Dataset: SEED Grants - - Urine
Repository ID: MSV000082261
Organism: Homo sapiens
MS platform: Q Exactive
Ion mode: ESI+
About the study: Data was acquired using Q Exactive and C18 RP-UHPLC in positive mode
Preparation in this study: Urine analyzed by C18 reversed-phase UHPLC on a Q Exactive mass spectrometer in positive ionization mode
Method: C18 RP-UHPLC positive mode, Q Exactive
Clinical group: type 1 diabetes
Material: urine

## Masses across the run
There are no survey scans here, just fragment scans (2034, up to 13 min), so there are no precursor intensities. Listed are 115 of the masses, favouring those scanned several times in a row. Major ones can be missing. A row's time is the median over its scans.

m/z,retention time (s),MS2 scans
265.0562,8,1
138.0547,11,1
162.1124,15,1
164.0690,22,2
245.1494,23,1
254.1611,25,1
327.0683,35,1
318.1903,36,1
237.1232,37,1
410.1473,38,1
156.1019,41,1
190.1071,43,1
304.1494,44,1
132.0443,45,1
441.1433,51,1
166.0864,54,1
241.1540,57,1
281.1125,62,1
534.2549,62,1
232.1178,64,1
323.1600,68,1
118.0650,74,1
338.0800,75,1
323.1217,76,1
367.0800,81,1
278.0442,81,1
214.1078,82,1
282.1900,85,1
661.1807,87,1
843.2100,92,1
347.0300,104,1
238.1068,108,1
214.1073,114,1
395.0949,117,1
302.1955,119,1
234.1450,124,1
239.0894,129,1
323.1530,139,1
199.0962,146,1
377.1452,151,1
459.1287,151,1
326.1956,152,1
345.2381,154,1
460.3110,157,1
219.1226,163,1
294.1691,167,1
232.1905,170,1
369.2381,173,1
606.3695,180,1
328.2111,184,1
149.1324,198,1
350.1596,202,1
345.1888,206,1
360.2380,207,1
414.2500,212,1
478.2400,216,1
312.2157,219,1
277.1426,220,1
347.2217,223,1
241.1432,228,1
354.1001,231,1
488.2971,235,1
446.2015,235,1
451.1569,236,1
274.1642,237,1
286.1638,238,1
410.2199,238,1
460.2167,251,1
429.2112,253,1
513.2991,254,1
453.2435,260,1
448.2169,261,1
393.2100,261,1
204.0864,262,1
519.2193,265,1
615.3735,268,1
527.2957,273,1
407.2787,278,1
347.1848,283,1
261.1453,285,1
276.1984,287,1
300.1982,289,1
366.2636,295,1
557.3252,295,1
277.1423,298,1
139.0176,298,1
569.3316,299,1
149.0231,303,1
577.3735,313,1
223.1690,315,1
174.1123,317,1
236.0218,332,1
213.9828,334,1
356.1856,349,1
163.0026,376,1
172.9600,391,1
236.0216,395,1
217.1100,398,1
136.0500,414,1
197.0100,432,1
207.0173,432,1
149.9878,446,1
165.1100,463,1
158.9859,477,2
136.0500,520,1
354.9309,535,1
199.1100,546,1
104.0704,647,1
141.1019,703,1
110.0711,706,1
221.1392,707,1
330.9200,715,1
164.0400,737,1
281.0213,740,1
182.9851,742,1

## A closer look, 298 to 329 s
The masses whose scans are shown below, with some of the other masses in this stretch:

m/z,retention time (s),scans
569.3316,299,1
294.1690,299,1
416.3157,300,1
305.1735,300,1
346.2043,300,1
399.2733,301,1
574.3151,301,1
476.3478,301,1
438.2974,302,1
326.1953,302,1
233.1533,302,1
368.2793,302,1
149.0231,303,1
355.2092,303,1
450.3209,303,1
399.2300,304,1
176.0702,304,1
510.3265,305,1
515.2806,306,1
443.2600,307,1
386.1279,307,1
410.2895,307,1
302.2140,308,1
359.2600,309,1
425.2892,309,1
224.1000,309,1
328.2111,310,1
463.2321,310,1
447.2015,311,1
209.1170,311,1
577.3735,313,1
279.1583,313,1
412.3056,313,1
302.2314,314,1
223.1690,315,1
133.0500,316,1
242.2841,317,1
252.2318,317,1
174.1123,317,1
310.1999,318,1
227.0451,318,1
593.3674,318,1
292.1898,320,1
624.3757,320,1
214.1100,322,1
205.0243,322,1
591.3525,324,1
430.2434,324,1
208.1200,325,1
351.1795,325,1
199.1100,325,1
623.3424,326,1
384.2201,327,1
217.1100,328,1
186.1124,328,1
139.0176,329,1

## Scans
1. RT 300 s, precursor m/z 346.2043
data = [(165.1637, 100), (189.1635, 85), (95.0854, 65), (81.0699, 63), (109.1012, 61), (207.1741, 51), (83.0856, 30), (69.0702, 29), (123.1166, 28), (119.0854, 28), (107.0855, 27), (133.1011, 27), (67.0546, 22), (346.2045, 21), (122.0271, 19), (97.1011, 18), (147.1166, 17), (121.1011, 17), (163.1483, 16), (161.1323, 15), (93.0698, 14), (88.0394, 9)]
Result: Ion formula C17H32NO4S+; adduct and structure open.
Assigned peaks:
346.2045 C17H32NO4S+ precursor
207.1741 C14H23O+
189.1635 C14H21+
165.1637 C12H21+
163.1483 C12H19+
161.1323 C12H17+
147.1166 C11H15+
133.1011 C10H13+
123.1166 C9H15+
122.0271 C3H8NO2S+
121.1011 C9H13+
119.0854 C9H11+
109.1012 C8H13+
107.0855 C8H11+
97.1011 C7H13+
95.0854 C7H11+
93.0698 C7H9+
88.0394 C3H6NO2+
83.0856 C6H11+
81.0699 C6H9+
69.0702 C5H9+
67.0546 C5H7+

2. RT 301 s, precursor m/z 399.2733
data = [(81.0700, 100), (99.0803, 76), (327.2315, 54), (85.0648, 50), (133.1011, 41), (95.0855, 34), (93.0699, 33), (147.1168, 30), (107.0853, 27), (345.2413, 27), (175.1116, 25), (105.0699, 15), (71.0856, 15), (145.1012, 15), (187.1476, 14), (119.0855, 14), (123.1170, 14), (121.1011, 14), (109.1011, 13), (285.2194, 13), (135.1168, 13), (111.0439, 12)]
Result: Likely formula C22H38O6 ([M+H]+, ion C22H39O6+).
Assigned peaks:
345.2413 C22H33O3+
327.2315 C22H31O2+
187.1476 C14H19+
175.1116 C12H15O+
147.1168 C11H15+
145.1012 C11H13+
135.1168 C10H15+
133.1011 C10H13+
123.1170 C9H15+
121.1011 C9H13+
119.0855 C9H11+
111.0439 C6H7O2+
109.1011 C8H13+
107.0853 C8H11+
105.0699 C8H9+
99.0803 C6H11O+
95.0855 C7H11+
93.0699 C7H9+
85.0648 C5H9O+
81.0700 C6H9+
71.0856 C5H11+

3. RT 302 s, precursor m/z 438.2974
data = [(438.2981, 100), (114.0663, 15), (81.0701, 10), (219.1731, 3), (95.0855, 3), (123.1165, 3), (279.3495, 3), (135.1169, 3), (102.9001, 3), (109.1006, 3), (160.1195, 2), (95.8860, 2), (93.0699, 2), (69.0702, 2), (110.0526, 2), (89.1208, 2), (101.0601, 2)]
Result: Ion formula C26H41NNaO3+; adduct and structure open. This ion alone may not settle the call.

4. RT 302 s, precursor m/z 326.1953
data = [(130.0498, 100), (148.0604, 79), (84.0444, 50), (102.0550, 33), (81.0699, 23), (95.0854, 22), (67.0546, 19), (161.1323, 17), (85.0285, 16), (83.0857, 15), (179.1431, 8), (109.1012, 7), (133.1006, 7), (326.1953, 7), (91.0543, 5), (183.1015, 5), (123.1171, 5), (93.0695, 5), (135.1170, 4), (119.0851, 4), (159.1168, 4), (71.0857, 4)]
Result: Level 3: related to the [M+H-H2O]+ ion of 3-hydroxylauroyl glutamic acid, CCCCCCCCCC(O)CC(=O)NC(CCC(=O)O)C(=O)O, with -H2 (-2.0157 Da). 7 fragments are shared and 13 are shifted. Ion formula C17H28NO5+. Treat the relationship as a lead only.
Assigned peaks:
326.1953 C17H28NO5+ precursor
179.1431 C12H19O+
161.1323 C12H17+
148.0604 C5H10NO4+
135.1170 C10H15+
133.1006 C10H13+
130.0498 C5H8NO3+
123.1171 C9H15+
119.0851 C9H11+
109.1012 C8H13+
102.0550 C4H8NO2+
95.0854 C7H11+
93.0695 C7H9+
91.0543 C7H7+
85.0285 C4H5O2+
84.0444 C4H6NO+
83.0857 C6H11+
81.0699 C6H9+
71.0857 C5H11+
67.0546 C5H7+

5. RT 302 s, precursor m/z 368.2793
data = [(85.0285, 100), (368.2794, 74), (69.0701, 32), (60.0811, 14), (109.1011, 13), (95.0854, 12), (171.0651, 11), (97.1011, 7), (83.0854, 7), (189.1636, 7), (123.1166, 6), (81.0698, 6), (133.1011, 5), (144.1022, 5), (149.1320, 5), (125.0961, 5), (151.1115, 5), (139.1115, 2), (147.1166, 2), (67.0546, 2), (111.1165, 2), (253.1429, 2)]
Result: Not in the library, but it fragments like CAR 18:2 offset by -56.0626 = -C4H8. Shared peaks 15, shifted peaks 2. Ion C21H38NO4+, neutral C21H37NO4. Reads as C4H8 fewer (shorter chain). The link is tentative.
Assigned peaks:
368.2794 C21H38NO4+ precursor
189.1636 C14H21+
147.1166 C11H15+
144.1022 C7H14NO2+
123.1166 C9H15+
111.1165 C8H15+
109.1011 C8H13+
97.1011 C7H13+
95.0854 C7H11+
85.0285 C4H5O2+
83.0854 C6H11+
81.0698 C6H9+
69.0701 C5H9+
67.0546 C5H7+
60.0811 C3H10N+

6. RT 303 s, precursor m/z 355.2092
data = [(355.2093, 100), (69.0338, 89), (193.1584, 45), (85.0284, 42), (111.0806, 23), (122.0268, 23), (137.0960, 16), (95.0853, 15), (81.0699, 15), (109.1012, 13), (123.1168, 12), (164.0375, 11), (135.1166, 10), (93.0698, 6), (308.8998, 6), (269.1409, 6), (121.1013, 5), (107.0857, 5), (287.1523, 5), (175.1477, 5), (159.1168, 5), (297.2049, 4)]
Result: Low-mass fragments fit 159.1168 C12H15+, 137.0960 C9H13O+, 135.1166 C10H15+, 123.1168 C9H15+, 121.1013 C9H13+, 111.0806 C7H11O+, 109.1012 C8H13+, 107.0857 C8H11+, 95.0853 C7H11+, 93.0698 C7H9+, 85.0284 C4H5O2+, 81.0699 C6H9+, 69.0338 C4H5O+. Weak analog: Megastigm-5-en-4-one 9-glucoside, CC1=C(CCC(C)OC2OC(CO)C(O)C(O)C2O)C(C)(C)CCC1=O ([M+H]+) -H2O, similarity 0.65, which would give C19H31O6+.

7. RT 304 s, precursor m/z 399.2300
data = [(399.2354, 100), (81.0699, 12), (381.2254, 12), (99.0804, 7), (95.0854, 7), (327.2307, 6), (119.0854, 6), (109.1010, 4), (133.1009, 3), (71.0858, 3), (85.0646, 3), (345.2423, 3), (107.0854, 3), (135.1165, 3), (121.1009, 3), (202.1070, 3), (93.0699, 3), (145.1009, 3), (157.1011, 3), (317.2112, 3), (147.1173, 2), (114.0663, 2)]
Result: Low-mass fragments fit 157.1011 C12H13+, 147.1173 C11H15+, 145.1009 C11H13+, 135.1165 C10H15+, 133.1009 C10H13+, 121.1009 C9H13+, 119.0854 C9H11+, 114.0663 C4H8N3O+, 109.1010 C8H13+, 107.0854 C8H11+, 99.0804 C6H11O+, 95.0854 C7H11+, 93.0699 C7H9+, 85.0646 C5H9O+, 81.0699 C6H9+, 71.0858 C5H11+.

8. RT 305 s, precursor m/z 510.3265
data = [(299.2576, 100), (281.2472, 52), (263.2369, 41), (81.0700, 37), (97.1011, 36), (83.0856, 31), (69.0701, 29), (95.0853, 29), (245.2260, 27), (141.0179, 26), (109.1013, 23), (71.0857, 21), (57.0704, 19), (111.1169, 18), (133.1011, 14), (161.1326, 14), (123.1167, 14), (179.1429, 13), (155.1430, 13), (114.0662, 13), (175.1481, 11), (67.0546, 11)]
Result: Likely formula C24H44O10 ([M+NH4]+, ion C24H48NO10+).
Assigned peaks:
299.2576 C18H35O3+
281.2472 C18H33O2+
263.2369 C18H31O+
245.2260 C18H29+
179.1429 C12H19O+
175.1481 C13H19+
161.1326 C12H17+
155.1430 C10H19O+
141.0179 C6H5O4+
133.1011 C10H13+
123.1167 C9H15+
111.1169 C8H15+
109.1013 C8H13+
97.1011 C7H13+
95.0853 C7H11+
83.0856 C6H11+
81.0700 C6H9+
71.0857 C5H11+
69.0701 C5H9+
67.0546 C5H7+
57.0704 C4H9+

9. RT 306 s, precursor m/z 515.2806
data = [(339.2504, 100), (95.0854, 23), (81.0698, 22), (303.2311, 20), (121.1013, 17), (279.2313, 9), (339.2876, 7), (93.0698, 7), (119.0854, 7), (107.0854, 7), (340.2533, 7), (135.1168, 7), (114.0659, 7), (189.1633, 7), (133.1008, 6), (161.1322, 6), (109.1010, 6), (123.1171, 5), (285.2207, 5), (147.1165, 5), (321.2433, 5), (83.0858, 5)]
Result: Comes out with scan 8, and the two masses fit one molecule, C24H44O10, as [M+NH4]+ there and [M+Na]+ here. So this ion is probably C24H44NaO10+.
Assigned peaks:
339.2876 C19H40NaO3+
339.2504 C18H36NaO4+
321.2433 C20H33O3+
279.2313 C18H31O2+
189.1633 C14H21+
161.1322 C12H17+
147.1165 C11H15+
135.1168 C10H15+
133.1008 C10H13+
123.1171 C9H15+
121.1013 C9H13+
119.0854 C9H11+
109.1010 C8H13+
107.0854 C8H11+
95.0854 C7H11+
93.0698 C7H9+
83.0858 C6H11+
81.0698 C6H9+

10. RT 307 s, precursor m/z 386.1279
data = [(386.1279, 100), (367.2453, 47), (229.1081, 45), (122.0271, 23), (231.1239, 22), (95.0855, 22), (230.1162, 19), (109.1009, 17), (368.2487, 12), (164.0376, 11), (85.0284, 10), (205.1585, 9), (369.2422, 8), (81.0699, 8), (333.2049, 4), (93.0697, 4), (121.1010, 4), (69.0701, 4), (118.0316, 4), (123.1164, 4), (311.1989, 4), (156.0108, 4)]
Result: Likely formula C18H19N5O3S ([M+H]+, ion C18H20N5O3S+). Likely class: Benzene and substituted derivatives. This scan alone may not settle the call.
Structure candidates for C18H19N5O3S [M+H]+, most likely first:
Nc1ccc(S(=O)(=O)Nc2nc3ccccc3nc2N2CCOCC2)cc1: 10%
something else: 90%
Assigned peaks:
386.1279 C18H20N5O3S+ precursor
231.1239 C12H15N4O+
230.1162 C12H14N4O+•
229.1081 C12H13N4O+
164.0376 C5H10NO3S+
156.0108 C6H6NO2S+
123.1164 C9H15+
122.0271 C3H8NO2S+
121.1010 C9H13+
118.0316 C4H8NOS+
109.1009 C8H13+
95.0855 C7H11+
93.0697 C7H9+
85.0284 C4H5O2+
81.0699 C6H9+
69.0701 C5H9+

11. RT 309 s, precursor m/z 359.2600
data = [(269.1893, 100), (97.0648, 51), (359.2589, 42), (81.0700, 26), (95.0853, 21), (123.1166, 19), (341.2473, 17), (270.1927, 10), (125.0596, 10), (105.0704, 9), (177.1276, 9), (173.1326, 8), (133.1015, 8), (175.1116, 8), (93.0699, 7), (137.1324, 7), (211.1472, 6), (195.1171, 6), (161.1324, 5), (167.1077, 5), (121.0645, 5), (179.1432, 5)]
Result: Low-mass fragments fit 173.1326 C13H17+, 161.1324 C12H17+, 137.1324 C10H17+, 133.1015 C10H13+, 125.0596 C7H9O2+, 123.1166 C9H15+, 121.0645 C8H9O+, 105.0704 C8H9+, 97.0648 C6H9O+, 95.0853 C7H11+, 93.0699 C7H9+, 81.0700 C6H9+.

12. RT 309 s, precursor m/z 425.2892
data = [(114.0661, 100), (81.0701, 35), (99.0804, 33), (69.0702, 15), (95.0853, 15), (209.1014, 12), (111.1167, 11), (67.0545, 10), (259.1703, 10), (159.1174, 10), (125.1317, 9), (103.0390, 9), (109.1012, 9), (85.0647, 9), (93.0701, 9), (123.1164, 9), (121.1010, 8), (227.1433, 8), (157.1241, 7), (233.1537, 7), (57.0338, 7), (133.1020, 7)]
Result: Tentative composition C24H41O6+.
Assigned peaks:
233.1537 C15H21O2+
227.1433 C16H19O+
209.1014 C8H17O6+
159.1174 C12H15+
133.1020 C10H13+
125.1317 C9H17+
123.1164 C9H15+
121.1010 C9H13+
111.1167 C8H15+
109.1012 C8H13+
103.0390 C4H7O3+
99.0804 C6H11O+
95.0853 C7H11+
93.0701 C7H9+
85.0647 C5H9O+
81.0701 C6H9+
69.0702 C5H9+
67.0545 C5H7+
57.0338 C3H5O+

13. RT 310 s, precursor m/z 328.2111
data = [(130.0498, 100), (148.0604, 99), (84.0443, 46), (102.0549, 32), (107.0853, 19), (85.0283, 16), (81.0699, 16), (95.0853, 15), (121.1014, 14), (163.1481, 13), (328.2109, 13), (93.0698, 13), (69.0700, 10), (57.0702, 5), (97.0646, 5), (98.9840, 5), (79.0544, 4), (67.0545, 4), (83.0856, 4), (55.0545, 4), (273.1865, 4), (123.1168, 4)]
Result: Ion formula C17H30NO5+; adduct and structure open. Likely class: Carboxylic acids and derivatives.
Assigned peaks:
328.2109 C17H30NO5+ precursor
163.1481 C12H19+
148.0604 C5H10NO4+
130.0498 C5H8NO3+
121.1014 C9H13+
107.0853 C8H11+
102.0549 C4H8NO2+
97.0646 C6H9O+
95.0853 C7H11+
93.0698 C7H9+
85.0283 C4H5O2+
84.0443 C4H6NO+
83.0856 C6H11+
81.0699 C6H9+
79.0544 C6H7+
69.0700 C5H9+
67.0545 C5H7+
57.0702 C4H9+
55.0545 C4H7+

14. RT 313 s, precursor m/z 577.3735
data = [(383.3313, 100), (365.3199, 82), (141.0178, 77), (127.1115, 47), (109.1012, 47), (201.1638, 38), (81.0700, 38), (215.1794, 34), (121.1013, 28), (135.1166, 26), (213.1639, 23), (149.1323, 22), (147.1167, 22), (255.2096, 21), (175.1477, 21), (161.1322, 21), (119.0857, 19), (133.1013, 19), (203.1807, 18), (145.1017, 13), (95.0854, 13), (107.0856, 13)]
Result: Tentative composition C33H53O8+. Likely class: Steroids and steroid derivatives.
Assigned peaks:
383.3313 C27H43O+
365.3199 C27H41+
255.2096 C19H27+
215.1794 C16H23+
213.1639 C16H21+
201.1638 C15H21+
175.1477 C13H19+
161.1322 C12H17+
149.1323 C11H17+
147.1167 C11H15+
145.1017 C11H13+
141.0178 C6H5O4+
135.1166 C10H15+
133.1013 C10H13+
127.1115 C8H15O+
121.1013 C9H13+
119.0857 C9H11+
109.1012 C8H13+
107.0856 C8H11+
95.0854 C7H11+
81.0700 C6H9+

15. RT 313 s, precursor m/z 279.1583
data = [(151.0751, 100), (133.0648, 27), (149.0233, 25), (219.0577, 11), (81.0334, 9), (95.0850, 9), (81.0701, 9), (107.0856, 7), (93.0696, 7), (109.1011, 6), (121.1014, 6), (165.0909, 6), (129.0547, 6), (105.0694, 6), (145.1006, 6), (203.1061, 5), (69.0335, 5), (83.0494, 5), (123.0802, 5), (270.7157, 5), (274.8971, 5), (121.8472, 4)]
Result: Ion formula C16H23O4+; adduct and structure open.
Assigned peaks:
203.1061 C13H15O2+
165.0909 C10H13O2+
151.0751 C9H11O2+
149.0233 C8H5O3+
145.1006 C11H13+
133.0648 C9H9O+
129.0547 C6H9O3+
123.0802 C8H11O+
121.1014 C9H13+
109.1011 C8H13+
107.0856 C8H11+
105.0694 C8H9+
95.0850 C7H11+
93.0696 C7H9+
83.0494 C5H7O+
81.0701 C6H9+
81.0334 C5H5O+
69.0335 C4H5O+

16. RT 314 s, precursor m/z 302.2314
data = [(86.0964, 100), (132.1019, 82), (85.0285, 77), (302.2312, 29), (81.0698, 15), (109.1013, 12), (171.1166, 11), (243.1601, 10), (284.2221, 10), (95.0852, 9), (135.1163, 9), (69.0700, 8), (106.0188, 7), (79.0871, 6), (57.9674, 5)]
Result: Ion formula C16H32NO4+; adduct and structure open.
Assigned peaks:
302.2312 C16H32NO4+ precursor
284.2221 C16H30NO3+
171.1166 C13H15+
135.1163 C10H15+
132.1019 C6H14NO2+
109.1013 C8H13+
95.0852 C7H11+
86.0964 C5H12N+
85.0285 C4H5O2+
81.0698 C6H9+
69.0700 C5H9+

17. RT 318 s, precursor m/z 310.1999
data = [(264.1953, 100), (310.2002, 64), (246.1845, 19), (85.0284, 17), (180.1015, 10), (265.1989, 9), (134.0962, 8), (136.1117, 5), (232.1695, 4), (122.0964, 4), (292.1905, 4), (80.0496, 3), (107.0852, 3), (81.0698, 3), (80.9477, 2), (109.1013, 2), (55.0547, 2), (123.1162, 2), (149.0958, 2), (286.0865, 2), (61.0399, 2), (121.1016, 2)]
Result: Tentative composition C17H28NO4+.
Assigned peaks:
310.2002 C17H28NO4+ precursor
264.1953 C16H26NO2+
246.1845 C16H24NO+
232.1695 C15H22NO+
180.1015 C10H14NO2+
136.1117 C9H14N+
134.0962 C9H12N+
122.0964 C8H12N+
85.0284 C4H5O2+

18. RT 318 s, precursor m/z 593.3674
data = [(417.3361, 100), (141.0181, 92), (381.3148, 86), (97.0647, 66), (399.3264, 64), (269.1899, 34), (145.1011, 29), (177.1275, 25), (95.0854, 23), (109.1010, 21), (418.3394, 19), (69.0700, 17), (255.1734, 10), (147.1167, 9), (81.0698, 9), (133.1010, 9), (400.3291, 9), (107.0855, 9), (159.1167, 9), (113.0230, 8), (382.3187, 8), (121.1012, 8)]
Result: Likely formula C33H52O9 ([M+H]+, ion C33H53O9+). Likely class: Steroids and steroid derivatives.
Assigned peaks:
417.3361 C27H45O3+
399.3264 C27H43O2+
381.3148 C27H41O+
269.1899 C19H25O+
255.1734 C18H23O+
177.1275 C12H17O+
159.1167 C12H15+
147.1167 C11H15+
145.1011 C11H13+
141.0181 C6H5O4+
133.1010 C10H13+
121.1012 C9H13+
113.0230 C5H5O3+
109.1010 C8H13+
107.0855 C8H11+
97.0647 C6H9O+
95.0854 C7H11+
81.0698 C6H9+
69.0700 C5H9+

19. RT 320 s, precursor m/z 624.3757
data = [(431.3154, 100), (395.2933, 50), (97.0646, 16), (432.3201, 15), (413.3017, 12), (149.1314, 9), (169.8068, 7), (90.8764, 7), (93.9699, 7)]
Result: Likely formula C33H50O10 ([M+NH4]+, ion C33H54NO10+).
Assigned peaks:
431.3154 C27H43O4+
395.2933 C27H39O2+
149.1314 C11H17+
97.0646 C6H9O+

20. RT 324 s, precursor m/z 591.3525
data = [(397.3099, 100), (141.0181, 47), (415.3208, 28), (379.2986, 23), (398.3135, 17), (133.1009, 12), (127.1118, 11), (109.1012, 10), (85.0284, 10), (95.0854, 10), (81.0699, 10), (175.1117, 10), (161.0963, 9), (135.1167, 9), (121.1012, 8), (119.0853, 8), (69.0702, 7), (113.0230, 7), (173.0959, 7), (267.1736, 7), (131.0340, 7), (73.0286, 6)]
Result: Likely formula C33H50O9 ([M+H]+, ion C33H51O9+). Likely class: Steroids and steroid derivatives.
Assigned peaks:
415.3208 C27H43O3+
397.3099 C27H41O2+
379.2986 C27H39O+
267.1736 C19H23O+
175.1117 C12H15O+
173.0959 C12H13O+
161.0963 C11H13O+
141.0181 C6H5O4+
135.1167 C10H15+
133.1009 C10H13+
131.0340 C5H7O4+
127.1118 C8H15O+
121.1012 C9H13+
119.0853 C9H11+
113.0230 C5H5O3+
109.1012 C8H13+
95.0854 C7H11+
85.0284 C4H5O2+
81.0699 C6H9+
73.0286 C3H5O2+
69.0702 C5H9+

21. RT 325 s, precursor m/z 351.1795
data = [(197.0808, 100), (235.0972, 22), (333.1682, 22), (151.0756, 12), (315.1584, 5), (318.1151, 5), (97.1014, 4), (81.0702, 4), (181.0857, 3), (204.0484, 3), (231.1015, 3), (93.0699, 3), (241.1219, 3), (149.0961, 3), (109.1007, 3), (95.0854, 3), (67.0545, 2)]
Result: Ion formula C19H27O6+; adduct and structure open.
Assigned peaks:
333.1682 C19H25O5+
315.1584 C19H23O4+
235.0972 C13H15O4+
197.0808 C10H13O4+
151.0756 C9H11O2+
97.1014 C7H13+

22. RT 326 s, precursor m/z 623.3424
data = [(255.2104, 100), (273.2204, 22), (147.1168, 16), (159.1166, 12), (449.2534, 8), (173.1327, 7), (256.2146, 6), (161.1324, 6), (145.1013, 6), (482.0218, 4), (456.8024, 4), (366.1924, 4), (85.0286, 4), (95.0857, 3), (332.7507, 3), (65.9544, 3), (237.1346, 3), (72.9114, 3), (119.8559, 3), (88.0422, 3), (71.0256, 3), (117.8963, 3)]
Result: Likely formula C33H50O11 ([M+H]+, ion C33H51O11+). Likely class: Steroids and steroid derivatives.
Structure candidates for C33H50O11 [M+H]+, most likely first:
CC1C2C(CC3C4CCC5CC(OC6OC(C(=O)O)C(O)C(O)C6O)CCC5(C)C4CCC32C)OC12CCC(C(=O)O)CO2 (in silico): 14%
something else: 86%
Assigned peaks:
449.2534 C25H37O7+
273.2204 C19H29O+
255.2104 C19H27+
173.1327 C13H17+
161.1324 C12H17+
159.1166 C12H15+
147.1168 C11H15+
145.1013 C11H13+

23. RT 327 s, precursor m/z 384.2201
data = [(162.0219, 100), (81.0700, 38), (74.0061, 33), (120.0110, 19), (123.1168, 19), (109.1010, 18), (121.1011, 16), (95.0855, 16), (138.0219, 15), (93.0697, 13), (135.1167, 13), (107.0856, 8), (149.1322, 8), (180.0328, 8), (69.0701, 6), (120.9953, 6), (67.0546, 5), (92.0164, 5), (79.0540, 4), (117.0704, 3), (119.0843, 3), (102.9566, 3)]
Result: Ion formula C20H34NO4S+; adduct and structure open.
Assigned peaks:
180.0328 C5H10NO4S+
162.0219 C5H8NO3S+
149.1322 C11H17+
138.0219 C3H8NO3S+
135.1167 C10H15+
123.1168 C9H15+
121.1011 C9H13+
120.9953 C3H5O3S+
120.0110 C3H6NO2S+
109.1010 C8H13+
107.0856 C8H11+
95.0855 C7H11+
93.0697 C7H9+
92.0164 C2H6NOS+
81.0700 C6H9+
74.0061 C2H4NS+
69.0701 C5H9+
67.0546 C5H7+

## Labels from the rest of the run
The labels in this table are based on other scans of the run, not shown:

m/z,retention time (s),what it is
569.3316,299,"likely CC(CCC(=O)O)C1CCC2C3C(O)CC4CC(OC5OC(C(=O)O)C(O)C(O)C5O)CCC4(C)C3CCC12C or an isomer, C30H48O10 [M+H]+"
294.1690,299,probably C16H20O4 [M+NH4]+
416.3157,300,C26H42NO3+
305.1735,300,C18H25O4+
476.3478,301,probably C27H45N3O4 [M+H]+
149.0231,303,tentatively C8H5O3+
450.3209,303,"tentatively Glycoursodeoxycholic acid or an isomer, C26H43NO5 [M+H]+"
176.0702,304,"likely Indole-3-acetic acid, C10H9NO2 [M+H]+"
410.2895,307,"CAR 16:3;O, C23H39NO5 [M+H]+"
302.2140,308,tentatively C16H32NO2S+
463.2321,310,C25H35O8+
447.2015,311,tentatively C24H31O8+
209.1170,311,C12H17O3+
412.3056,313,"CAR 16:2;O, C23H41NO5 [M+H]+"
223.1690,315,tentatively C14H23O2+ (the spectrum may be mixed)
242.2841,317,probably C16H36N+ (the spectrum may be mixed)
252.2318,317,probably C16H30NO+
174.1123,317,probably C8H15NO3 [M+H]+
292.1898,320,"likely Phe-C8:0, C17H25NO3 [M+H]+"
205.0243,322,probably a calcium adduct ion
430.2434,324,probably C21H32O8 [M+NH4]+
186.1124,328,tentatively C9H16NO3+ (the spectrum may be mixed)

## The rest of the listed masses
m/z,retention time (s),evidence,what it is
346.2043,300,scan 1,C17H32NO4S+
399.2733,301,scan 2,probably C22H38O6 [M+H]+
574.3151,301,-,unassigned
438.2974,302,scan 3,probably C26H41NNaO3+
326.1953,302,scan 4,C17H28NO5+
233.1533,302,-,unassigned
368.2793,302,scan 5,C21H38NO4+
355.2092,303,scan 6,unassigned
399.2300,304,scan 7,unassigned
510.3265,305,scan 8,probably C24H44O10 [M+NH4]+
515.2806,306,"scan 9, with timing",probably [M+Na]+ of the molecule that gives 510.3265 (C24H44O10)
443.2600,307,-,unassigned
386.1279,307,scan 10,probably C18H19N5O3S [M+H]+
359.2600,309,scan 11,unassigned
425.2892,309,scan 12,tentatively C24H41O6+
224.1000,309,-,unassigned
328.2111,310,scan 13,C17H30NO5+
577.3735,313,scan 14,tentatively C33H53O8+
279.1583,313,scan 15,C16H23O4+
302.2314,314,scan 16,C16H32NO4+
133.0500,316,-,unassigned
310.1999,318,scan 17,tentatively C17H28NO4+
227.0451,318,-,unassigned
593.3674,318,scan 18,probably C33H52O9 [M+H]+
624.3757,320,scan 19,probably C33H50O10 [M+NH4]+
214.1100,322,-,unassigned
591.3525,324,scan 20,probably C33H50O9 [M+H]+
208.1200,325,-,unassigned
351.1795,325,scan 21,C19H27O6+
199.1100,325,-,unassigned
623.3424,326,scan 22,probably C33H50O11 [M+H]+
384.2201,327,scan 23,C20H34NO4S+
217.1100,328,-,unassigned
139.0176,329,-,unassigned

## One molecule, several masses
- At 305 s, 2 masses probably come from one molecule, C24H44O10: 510.3265 [M+NH4]+ and 515.2806 [M+Na]+.